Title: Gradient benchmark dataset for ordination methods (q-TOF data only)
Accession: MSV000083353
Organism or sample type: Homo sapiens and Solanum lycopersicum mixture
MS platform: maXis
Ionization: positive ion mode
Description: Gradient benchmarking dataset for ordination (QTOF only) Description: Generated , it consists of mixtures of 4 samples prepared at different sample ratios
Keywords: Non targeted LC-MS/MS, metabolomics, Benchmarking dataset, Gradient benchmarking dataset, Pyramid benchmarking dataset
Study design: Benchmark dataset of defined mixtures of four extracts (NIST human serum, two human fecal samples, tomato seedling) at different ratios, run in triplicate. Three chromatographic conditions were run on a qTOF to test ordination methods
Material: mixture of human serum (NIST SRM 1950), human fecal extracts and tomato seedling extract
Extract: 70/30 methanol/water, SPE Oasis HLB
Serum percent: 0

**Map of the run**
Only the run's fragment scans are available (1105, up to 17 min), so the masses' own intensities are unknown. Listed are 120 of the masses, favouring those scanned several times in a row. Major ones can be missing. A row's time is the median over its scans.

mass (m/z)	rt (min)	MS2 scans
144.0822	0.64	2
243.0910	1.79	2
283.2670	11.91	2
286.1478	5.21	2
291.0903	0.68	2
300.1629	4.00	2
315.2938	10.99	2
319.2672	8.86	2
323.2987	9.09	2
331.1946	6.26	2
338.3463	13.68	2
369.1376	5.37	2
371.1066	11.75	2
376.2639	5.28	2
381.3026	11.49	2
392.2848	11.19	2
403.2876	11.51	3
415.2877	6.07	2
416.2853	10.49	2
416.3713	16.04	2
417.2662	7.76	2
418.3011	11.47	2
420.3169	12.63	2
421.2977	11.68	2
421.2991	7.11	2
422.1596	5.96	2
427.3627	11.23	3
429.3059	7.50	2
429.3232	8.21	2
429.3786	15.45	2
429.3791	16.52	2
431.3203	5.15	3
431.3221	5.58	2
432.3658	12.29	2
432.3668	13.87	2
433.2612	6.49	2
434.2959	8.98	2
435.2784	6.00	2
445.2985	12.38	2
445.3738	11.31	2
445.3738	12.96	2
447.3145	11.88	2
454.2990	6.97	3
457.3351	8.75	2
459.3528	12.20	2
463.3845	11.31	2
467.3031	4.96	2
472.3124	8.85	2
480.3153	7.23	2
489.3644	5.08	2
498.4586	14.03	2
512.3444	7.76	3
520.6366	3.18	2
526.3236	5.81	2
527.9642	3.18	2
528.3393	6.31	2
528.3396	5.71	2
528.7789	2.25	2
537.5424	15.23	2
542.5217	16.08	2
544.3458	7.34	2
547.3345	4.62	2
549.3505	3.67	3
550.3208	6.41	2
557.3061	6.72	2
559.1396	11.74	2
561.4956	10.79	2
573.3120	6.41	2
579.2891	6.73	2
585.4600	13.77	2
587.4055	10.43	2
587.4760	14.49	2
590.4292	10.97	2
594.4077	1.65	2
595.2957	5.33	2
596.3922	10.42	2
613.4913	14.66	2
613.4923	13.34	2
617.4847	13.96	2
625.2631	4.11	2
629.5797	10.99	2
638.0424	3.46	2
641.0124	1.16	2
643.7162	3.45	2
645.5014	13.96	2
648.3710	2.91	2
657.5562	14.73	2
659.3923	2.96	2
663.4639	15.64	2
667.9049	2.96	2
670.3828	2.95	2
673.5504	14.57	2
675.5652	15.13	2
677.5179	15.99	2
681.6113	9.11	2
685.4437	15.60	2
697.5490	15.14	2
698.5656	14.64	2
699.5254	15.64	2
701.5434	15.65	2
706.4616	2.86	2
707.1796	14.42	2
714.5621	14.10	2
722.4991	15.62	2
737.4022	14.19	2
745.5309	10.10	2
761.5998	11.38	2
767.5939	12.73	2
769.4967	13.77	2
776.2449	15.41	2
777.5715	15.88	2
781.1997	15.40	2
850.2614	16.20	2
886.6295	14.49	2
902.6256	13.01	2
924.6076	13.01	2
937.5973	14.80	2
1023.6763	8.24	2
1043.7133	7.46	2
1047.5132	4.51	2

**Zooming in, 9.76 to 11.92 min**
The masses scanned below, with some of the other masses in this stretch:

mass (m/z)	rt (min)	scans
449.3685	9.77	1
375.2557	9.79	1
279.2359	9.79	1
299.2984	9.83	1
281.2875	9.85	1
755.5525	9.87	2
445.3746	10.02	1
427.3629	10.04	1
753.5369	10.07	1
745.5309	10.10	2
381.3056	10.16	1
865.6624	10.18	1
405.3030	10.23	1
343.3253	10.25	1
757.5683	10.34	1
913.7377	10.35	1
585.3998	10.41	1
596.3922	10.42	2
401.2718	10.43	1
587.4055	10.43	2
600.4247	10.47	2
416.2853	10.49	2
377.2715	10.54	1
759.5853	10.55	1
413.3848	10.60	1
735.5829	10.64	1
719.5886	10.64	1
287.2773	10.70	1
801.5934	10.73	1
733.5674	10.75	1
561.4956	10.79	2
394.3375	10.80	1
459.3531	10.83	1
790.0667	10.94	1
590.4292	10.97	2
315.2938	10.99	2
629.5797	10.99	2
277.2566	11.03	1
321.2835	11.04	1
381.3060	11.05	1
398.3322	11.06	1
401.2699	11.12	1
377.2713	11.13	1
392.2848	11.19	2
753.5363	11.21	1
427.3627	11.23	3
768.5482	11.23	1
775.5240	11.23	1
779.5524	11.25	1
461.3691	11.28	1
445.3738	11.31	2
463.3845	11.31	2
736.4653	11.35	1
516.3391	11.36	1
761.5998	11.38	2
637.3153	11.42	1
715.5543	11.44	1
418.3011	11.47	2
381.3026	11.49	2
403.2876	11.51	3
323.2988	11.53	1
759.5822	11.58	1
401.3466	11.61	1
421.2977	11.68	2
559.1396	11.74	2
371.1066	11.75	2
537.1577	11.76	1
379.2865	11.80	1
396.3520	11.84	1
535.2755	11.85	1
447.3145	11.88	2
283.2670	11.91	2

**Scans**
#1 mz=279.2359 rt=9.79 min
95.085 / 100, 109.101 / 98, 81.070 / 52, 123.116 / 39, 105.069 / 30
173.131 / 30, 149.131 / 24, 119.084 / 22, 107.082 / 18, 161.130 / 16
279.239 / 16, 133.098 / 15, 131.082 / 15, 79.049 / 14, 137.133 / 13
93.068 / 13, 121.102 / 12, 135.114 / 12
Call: Probably FA 18:3, C18H30O2, as [M+H]+. Confidence 0.79.
Peak formulas, by exact mass:
- 81.070 C6H9+
- 95.085 C7H11+
- 105.069 C8H9+
- 109.101 C8H13+
- 119.084 C9H11+
- 121.102 C9H13+
- 123.116 C9H15+
- 137.133 C10H17+
- 149.131 C11H17+

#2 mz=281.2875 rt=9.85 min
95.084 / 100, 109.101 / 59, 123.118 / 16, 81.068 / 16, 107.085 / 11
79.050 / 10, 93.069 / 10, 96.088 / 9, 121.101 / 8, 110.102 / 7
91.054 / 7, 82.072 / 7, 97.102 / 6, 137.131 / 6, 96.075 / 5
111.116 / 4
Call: Likely formula C19H36O ([M+H]+, ion C19H37O+). Confidence 0.87.
Peak formulas, by exact mass:
- 93.069 C7H9+
- 95.084 C7H11+
- 97.102 C7H13+
- 107.085 C8H11+
- 109.101 C8H13+
- 111.116 C8H15+
- 121.101 C9H13+
- 123.118 C9H15+
- 137.131 C10H17+

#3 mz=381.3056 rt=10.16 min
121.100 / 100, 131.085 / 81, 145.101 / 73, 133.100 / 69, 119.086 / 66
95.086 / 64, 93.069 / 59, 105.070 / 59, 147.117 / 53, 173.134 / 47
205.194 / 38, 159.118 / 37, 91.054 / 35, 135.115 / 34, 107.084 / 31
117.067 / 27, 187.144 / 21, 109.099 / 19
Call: Ion formula probably C23H41O4+. Confidence 0.53.
Peak formulas, by exact mass:
- 91.054 C7H7+
- 93.069 C7H9+
- 95.086 C7H11+
- 105.070 C8H9+
- 107.084 C8H11+
- 119.086 C9H11+
- 121.100 C9H13+
- 131.085 C10H11+
- 133.100 C10H13+
- 135.115 C10H15+
- 145.101 C11H13+
- 147.117 C11H15+
- 159.118 C12H15+
- 173.134 C13H17+
- 205.194 C15H25+

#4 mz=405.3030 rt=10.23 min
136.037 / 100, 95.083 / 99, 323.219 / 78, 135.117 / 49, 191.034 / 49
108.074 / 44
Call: Ion formula probably C25H41O4+. This scan alone may not settle the call.

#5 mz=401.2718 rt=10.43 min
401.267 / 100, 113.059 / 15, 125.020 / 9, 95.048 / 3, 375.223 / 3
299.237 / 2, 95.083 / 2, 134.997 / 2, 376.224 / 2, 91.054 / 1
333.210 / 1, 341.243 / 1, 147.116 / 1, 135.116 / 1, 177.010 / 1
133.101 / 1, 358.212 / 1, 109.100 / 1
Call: Likely formula C23H38O4 ([M+Na]+, ion C23H38NaO4+). Confidence 0.88.
Peak formulas, by exact mass:
- 91.054 C7H7+
- 113.059 C6H9O2+
- 125.020 C4H6NaO3+
- 133.101 C10H13+
- 147.116 C11H15+
- 341.243 C21H34NaO2+
- 401.267 precursor
Possible structures for C23H38O4 [M+Na]+ (probability):
- 0.07 Persenone A, CCCCCC=CCC=CCCCCCC=CC(=O)CC(O)COC(C)=O
- 0.06 CCC=CC=CC=CCCCCCCCCC1(C)CC(C)(CC(=O)O)OO1
- 0.87 something else

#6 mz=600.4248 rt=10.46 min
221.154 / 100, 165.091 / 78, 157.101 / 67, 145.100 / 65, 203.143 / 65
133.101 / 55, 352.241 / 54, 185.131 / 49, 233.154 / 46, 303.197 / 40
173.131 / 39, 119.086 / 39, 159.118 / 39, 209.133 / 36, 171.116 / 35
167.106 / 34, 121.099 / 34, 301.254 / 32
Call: Ion formula probably C36H58NO6+. Confidence 0.56.
Peak formulas, by exact mass:
- 119.086 C9H11+
- 121.099 C9H13+
- 133.101 C10H13+
- 145.100 C11H13+
- 157.101 C12H13+
- 159.118 C12H15+
- 165.091 C10H13O2+
- 167.106 C10H15O2+
- 171.116 C13H15+
- 173.131 C13H17+
- 185.131 C14H17+
- 203.143 C14H19O+
- 209.133 C16H17+
- 221.154 C14H21O2+
- 233.154 C15H21O2+
- 301.254 C21H33O+
- 303.197 C19H27O3+

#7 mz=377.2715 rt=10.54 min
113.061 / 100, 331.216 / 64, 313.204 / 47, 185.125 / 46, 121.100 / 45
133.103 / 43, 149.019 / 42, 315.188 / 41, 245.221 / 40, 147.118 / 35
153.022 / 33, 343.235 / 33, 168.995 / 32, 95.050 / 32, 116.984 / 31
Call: Ion formula probably C23H37O4+. This scan alone may not settle the call.

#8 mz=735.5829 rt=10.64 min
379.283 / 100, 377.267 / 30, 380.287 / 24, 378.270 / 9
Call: Ion formula probably C42H80NaO8+. This scan alone may not settle the call. Confidence 0.76.

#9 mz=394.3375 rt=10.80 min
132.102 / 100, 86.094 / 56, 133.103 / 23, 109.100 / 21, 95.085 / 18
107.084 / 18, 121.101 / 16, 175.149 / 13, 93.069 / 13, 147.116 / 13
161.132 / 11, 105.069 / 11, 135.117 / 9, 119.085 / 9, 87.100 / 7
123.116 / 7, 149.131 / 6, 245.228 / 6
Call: A weak lead: FA 18:2 amide of leucine, C24H43NO3, [M+H]+. Confidence 0.64.
Peak formulas, by exact mass:
- 93.069 C7H9+
- 95.085 C7H11+
- 105.069 C8H9+
- 107.084 C8H11+
- 109.100 C8H13+
- 119.085 C9H11+
- 121.101 C9H13+
- 123.116 C9H15+
- 132.102 C6H14NO2+
- 135.117 C10H15+
- 147.116 C11H15+
- 149.131 C11H17+
- 161.132 C12H17+
- 175.149 C13H19+
- 245.228 C18H29+

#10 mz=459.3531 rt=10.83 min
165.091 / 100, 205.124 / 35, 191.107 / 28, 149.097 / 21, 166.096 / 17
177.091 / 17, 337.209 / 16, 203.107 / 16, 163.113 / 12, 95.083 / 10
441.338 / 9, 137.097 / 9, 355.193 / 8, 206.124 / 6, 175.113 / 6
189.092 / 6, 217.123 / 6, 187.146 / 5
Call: Composition C29H47O4+; not identified further. Confidence 1.00. Likely class: Prenol lipids.
Peak formulas, by exact mass:
- 137.097 C9H13O+
- 149.097 C10H13O+
- 163.113 C11H15O+
- 165.091 C10H13O2+
- 175.113 C12H15O+
- 177.091 C11H13O2+
- 189.092 C12H13O2+
- 191.107 C12H15O2+
- 203.107 C13H15O2+
- 205.124 C13H17O2+
- 217.123 C14H17O2+
- 441.338 C29H45O3+
Possible structures for C29H46O4 [M+H]+ (probability):
- 0.14 CC(=CCCC(C)CCCC(C)CCCC1(C)CCc2c(C)c(O)c(C)c(C)c2O1)C(=O)O (in silico)
- 0.10 Cc1c(C)c2c(c(C=O)c1O)CCC(C)(C(=O)CCC(C)CCCC(C)CCCC(C)C)O2
- 0.76 something else

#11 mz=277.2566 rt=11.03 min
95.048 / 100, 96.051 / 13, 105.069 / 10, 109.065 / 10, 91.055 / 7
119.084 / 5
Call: Ion formula probably C19H33O+. Confidence 0.74.
Peak formulas, by exact mass:
- 91.055 C7H7+
- 95.048 C6H7O+
- 105.069 C8H9+
- 109.065 C7H9O+
- 119.084 C9H11+

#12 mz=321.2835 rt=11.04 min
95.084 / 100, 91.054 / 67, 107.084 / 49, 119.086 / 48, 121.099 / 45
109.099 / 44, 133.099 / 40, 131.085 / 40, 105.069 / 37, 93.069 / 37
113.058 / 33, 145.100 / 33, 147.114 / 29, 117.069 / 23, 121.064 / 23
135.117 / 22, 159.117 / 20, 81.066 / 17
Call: Ion formula probably C21H37O2+. Confidence 0.80.
Peak formulas, by exact mass:
- 91.054 C7H7+
- 93.069 C7H9+
- 95.084 C7H11+
- 105.069 C8H9+
- 107.084 C8H11+
- 113.058 C6H9O2+
- 117.069 C9H9+
- 119.086 C9H11+
- 121.064 C8H9O+
- 131.085 C10H11+
- 135.117 C10H15+
- 145.100 C11H13+
- 159.117 C12H15+

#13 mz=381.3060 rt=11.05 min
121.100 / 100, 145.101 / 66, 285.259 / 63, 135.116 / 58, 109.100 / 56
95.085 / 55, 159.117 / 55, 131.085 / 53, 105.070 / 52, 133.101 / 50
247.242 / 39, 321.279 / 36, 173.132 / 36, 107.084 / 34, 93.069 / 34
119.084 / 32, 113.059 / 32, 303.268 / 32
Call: Likely formula C23H40O4 ([M+H]+, ion C23H41O4+). Confidence 0.70.
Peak formulas, by exact mass:
- 93.069 C7H9+
- 95.085 C7H11+
- 105.070 C8H9+
- 107.084 C8H11+
- 109.100 C8H13+
- 113.059 C6H9O2+
- 119.084 C9H11+
- 121.100 C9H13+
- 131.085 C10H11+
- 133.101 C10H13+
- 135.116 C10H15+
- 145.101 C11H13+
- 159.117 C12H15+
- 173.132 C13H17+
- 247.242 C18H31+
- 285.259 C21H33+
- 303.268 C21H35O+
- 321.279 C21H37O2+

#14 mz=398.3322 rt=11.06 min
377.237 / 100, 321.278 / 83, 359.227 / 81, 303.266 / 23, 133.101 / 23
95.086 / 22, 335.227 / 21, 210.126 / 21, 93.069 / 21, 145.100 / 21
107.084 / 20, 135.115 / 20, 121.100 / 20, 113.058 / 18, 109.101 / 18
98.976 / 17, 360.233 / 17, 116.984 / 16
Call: Elutes with scan 13, and together they fit one molecule, C23H40O4, as [M+H]+ there and [M+NH4]+ here. So this ion is probably C23H44NO4+.
Peak formulas, by exact mass:
- 93.069 C7H9+
- 95.086 C7H11+
- 107.084 C8H11+
- 109.101 C8H13+
- 121.100 C9H13+
- 133.101 C10H13+
- 135.115 C10H15+
- 145.100 C11H13+
- 303.266 C21H35O+
- 321.278 C21H37O2+
Possible structures for C23H40O4 [M+NH4]+ (probability):
- 0.17 Persin, CCCCCC=CCC=CCCCCCCCC(=O)CC(O)COC(C)=O
- 0.83 something else

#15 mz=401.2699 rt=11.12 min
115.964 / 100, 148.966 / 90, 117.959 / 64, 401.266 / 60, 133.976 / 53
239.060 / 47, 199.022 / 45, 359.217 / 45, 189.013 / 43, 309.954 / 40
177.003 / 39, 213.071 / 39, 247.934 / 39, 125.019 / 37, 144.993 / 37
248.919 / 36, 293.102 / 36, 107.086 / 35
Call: Ion formula probably C25H37O4+. This scan alone may not settle the call. Much of the strong signal is not assigned to this ion.

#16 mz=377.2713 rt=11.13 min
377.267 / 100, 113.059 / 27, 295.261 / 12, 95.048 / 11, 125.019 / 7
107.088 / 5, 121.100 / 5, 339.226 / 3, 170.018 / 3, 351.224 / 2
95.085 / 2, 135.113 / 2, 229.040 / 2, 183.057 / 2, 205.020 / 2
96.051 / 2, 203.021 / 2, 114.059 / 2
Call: Ion formula probably C23H37O4+. This scan alone may not settle the call. Confidence 0.73.
Peak formulas, by exact mass:
- 95.048 C6H7O+
- 95.085 C7H11+
- 113.059 C6H9O2+
- 121.100 C9H13+
- 295.261 C19H35O2+
- 377.267 precursor

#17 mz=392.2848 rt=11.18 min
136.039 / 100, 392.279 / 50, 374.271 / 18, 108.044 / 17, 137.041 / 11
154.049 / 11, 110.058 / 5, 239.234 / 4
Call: Likely 5-(hexadecanoylamino)-2-hydroxybenzoic acid, CCCCCCCCCCCCCCCC(=O)Nc1ccc(O)c(C(=O)O)c1 or a close isomer (C23H37NO4, [M+H]+). Confidence 0.75. Likely class: Benzene and substituted derivatives.
Peak formulas, by exact mass:
- 108.044 C6H6NO+
- 136.039 C7H6NO2+
- 154.049 C7H8NO3+
- 239.234 C16H31O+
- 374.271 C23H36NO3+
- 392.279 precursor

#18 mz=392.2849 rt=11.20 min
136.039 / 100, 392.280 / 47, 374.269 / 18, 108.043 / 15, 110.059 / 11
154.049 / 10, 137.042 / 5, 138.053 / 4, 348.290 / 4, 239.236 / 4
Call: Likely 5-(hexadecanoylamino)-2-hydroxybenzoic acid, CCCCCCCCCCCCCCCC(=O)Nc1ccc(O)c(C(=O)O)c1 or a close isomer (C23H37NO4, [M+H]+). Confidence 0.75. Likely class: Benzene and substituted derivatives.
Peak formulas, by exact mass:
- 108.043 C6H6NO+
- 110.059 C6H8NO+
- 136.039 C7H6NO2+
- 138.053 C7H8NO2+
- 154.049 C7H8NO3+
- 239.236 C16H31O+
- 348.290 C22H38NO2+
- 374.269 C23H36NO3+
- 392.280 precursor

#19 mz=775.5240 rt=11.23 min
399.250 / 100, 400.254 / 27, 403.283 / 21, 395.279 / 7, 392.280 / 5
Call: Ion formula probably C46H72NaO8+. Confidence 0.60.

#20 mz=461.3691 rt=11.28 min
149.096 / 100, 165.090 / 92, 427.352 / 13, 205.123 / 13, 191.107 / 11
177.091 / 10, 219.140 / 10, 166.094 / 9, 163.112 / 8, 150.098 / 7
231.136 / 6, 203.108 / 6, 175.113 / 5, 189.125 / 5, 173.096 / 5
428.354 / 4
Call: Likely formula C29H48O4 ([M+H]+, ion C29H49O4+). Confidence 0.80. Likely class: Prenol lipids.
Peak formulas, by exact mass:
- 149.096 C10H13O+
- 163.112 C11H15O+
- 165.090 C10H13O2+
- 173.096 C12H13O+
- 175.113 C12H15O+
- 177.091 C11H13O2+
- 189.125 C13H17O+
- 191.107 C12H15O2+
- 203.108 C13H15O2+
- 205.123 C13H17O2+
- 219.140 C14H19O2+
- 231.136 C15H19O2+
Possible structures for C29H48O4 [M+H]+ (probability):
- 0.14 13'-carboxy-alpha-tocopherol, Cc1c(C)c2c(c(C)c1O)CCC(C)(CCCC(C)CCCC(C)CCCC(C)C(=O)O)O2
- 0.08 Cc1c(C)c2c(c(C)c1O)CC1(OO1)C(C)(CCCC(C)CCCC(C)CCCC(C)C)O2
- 0.06 CCCC(Oc1c(C)c(C)c2c(c1C)CCC(C)(CCCC(C)CCCC(C)C)O2)C(=O)O
- 0.72 something else

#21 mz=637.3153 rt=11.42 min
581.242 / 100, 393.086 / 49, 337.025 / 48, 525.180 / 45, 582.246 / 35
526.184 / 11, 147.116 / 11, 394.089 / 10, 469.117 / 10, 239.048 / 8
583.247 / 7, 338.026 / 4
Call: Ion formula probably C33H51O8P2+. Confidence 0.58.
Peak formulas, by exact mass:
- 147.116 C11H15+
- 393.086 C15H23O8P2+
- 469.117 C21H27O8P2+
- 525.180 C25H35O8P2+
- 581.242 C29H43O8P2+
Possible structures for C33H50O8P2 [M+H]+ (probability):
- 0.47 CC(C)(C)c1ccc(OP2(=O)OCC3(CO2)COP(=O)(Oc2ccc(C(C)(C)C)cc2C(C)(C)C)OC3)c(C(C)(C)C)c1
- 0.53 something else

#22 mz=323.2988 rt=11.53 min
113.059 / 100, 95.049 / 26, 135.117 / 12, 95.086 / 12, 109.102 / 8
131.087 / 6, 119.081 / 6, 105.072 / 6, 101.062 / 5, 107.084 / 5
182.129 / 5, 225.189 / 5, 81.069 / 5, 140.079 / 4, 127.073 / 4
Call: Likely formula C21H38O2 ([M+H]+, ion C21H39O2+). Confidence 0.78.
Peak formulas, by exact mass:
- 81.069 C6H9+
- 95.049 C6H7O+
- 95.086 C7H11+
- 107.084 C8H11+
- 109.102 C8H13+
- 113.059 C6H9O2+
- 131.087 C10H11+
- 135.117 C10H15+
Possible structures for C21H38O2 [M+H]+ (probability):
- 0.18 pentadecyl (2E,4E)-hexa-2,4-dienoate, CC=CC=CC(=O)OCCCCCCCCCCCCCCC
- 0.82 something else

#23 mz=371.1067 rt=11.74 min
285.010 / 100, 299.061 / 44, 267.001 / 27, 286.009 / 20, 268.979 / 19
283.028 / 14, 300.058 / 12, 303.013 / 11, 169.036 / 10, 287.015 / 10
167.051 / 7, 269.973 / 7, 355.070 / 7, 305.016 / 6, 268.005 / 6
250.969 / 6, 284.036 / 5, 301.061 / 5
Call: Reads as siloxane background ion. Confidence 0.95.

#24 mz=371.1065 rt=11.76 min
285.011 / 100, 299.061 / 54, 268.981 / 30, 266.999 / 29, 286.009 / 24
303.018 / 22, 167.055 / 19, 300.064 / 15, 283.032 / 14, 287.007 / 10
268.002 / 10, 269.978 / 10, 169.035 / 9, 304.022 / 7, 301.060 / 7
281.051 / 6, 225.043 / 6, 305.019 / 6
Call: Reads as siloxane background ion. Confidence 0.95.

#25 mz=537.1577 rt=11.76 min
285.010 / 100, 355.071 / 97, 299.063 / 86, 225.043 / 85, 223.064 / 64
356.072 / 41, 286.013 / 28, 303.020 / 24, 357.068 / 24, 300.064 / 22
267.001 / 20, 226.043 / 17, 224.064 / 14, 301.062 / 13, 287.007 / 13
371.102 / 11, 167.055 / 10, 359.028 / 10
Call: Reads as siloxane background ion. Confidence 0.95.

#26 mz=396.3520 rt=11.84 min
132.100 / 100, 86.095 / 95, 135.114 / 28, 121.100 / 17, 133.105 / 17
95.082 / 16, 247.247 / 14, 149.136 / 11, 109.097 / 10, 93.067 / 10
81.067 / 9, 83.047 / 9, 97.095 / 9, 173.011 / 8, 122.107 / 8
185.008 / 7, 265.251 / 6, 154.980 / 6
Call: Probably FA 18:1 amide of leucine, C24H45NO3, as [M+H]+. Confidence 0.82.
Peak formulas, by exact mass:
- 83.047 C5H7O+
- 86.095 C5H12N+
- 121.100 C9H13+
- 132.100 C6H14NO2+
- 265.251 C18H33O+

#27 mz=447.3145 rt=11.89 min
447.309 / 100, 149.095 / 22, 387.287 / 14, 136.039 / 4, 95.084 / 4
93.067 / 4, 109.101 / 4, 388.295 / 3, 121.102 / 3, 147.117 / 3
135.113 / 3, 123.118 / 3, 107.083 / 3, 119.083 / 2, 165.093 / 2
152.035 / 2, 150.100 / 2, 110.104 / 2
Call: Ion formula probably C25H44NaO5+. Confidence 0.67.
Peak formulas, by exact mass:
- 109.101 C8H13+
- 121.102 C9H13+
- 123.118 C9H15+
- 147.117 C11H15+
- 387.287 C23H40NaO3+
- 447.309 precursor

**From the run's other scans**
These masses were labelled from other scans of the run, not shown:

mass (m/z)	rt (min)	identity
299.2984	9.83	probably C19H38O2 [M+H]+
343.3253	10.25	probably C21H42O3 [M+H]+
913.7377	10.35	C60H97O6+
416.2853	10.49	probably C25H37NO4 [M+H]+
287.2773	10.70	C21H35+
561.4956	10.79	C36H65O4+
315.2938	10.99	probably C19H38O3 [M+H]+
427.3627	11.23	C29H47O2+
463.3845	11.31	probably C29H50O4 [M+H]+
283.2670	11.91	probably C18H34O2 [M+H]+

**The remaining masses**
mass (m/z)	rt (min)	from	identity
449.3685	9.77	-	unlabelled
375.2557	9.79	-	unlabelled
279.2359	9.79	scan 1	likely FA 18:3, C18H30O2 [M+H]+
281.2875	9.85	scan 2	probably C19H36O [M+H]+
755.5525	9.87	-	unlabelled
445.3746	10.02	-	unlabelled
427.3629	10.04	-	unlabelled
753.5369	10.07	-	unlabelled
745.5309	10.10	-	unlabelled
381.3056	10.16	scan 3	tentatively C23H41O4+
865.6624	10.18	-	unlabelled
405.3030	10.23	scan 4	tentatively C25H41O4+
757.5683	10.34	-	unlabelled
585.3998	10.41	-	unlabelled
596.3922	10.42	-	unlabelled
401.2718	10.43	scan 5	probably C23H38O4 [M+Na]+
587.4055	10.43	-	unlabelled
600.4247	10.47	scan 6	tentatively C36H58NO6+
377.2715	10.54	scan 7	tentatively C23H37O4+
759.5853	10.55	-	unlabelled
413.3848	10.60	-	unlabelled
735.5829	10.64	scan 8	tentatively C42H80NaO8+
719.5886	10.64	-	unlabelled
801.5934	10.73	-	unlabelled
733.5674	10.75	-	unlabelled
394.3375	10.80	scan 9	tentatively FA 18:2 amide of leucine, C24H43NO3 [M+H]+
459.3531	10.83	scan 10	C29H47O4+
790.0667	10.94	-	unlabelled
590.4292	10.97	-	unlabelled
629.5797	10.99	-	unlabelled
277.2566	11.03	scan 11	tentatively C19H33O+
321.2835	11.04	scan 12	tentatively C21H37O2+
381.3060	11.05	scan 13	probably C23H40O4 [M+H]+
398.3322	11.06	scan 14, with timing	probably [M+NH4]+ of the molecule that gives 381.3060 (C23H40O4)
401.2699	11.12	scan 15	tentatively C25H37O4+ (the spectrum may be mixed)
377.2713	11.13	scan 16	tentatively C23H37O4+
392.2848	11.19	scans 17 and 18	likely 5-(hexadecanoylamino)-2-hydroxybenzoic acid or an isomer, C23H37NO4 [M+H]+
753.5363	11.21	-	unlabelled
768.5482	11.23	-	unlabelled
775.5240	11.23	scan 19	tentatively C46H72NaO8+
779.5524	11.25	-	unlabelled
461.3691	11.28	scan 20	probably C29H48O4 [M+H]+
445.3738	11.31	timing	probably [M+H-H2O]+ of the molecule that gives 463.3845 (C29H50O4)
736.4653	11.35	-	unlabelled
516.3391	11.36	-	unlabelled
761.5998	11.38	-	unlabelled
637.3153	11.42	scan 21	tentatively C33H51O8P2+
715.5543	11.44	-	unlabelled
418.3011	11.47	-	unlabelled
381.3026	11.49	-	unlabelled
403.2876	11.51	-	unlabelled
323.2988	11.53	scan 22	probably C21H38O2 [M+H]+
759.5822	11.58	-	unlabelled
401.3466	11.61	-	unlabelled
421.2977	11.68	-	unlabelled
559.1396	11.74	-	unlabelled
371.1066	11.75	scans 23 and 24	probably a siloxane background ion
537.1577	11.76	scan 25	probably a siloxane background ion
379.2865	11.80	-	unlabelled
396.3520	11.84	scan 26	likely FA 18:1 amide of leucine, C24H45NO3 [M+H]+
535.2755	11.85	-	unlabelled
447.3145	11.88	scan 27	tentatively C25H44NaO5+

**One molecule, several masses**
- At 11.05 min, 2 masses probably come from one molecule, C23H40O4: 381.3060 [M+H]+ and 398.3322 [M+NH4]+.
- At 11.31 min, 2 masses probably come from one molecule, C29H50O4: 463.3845 [M+H]+ and 445.3738 [M+H-H2O]+.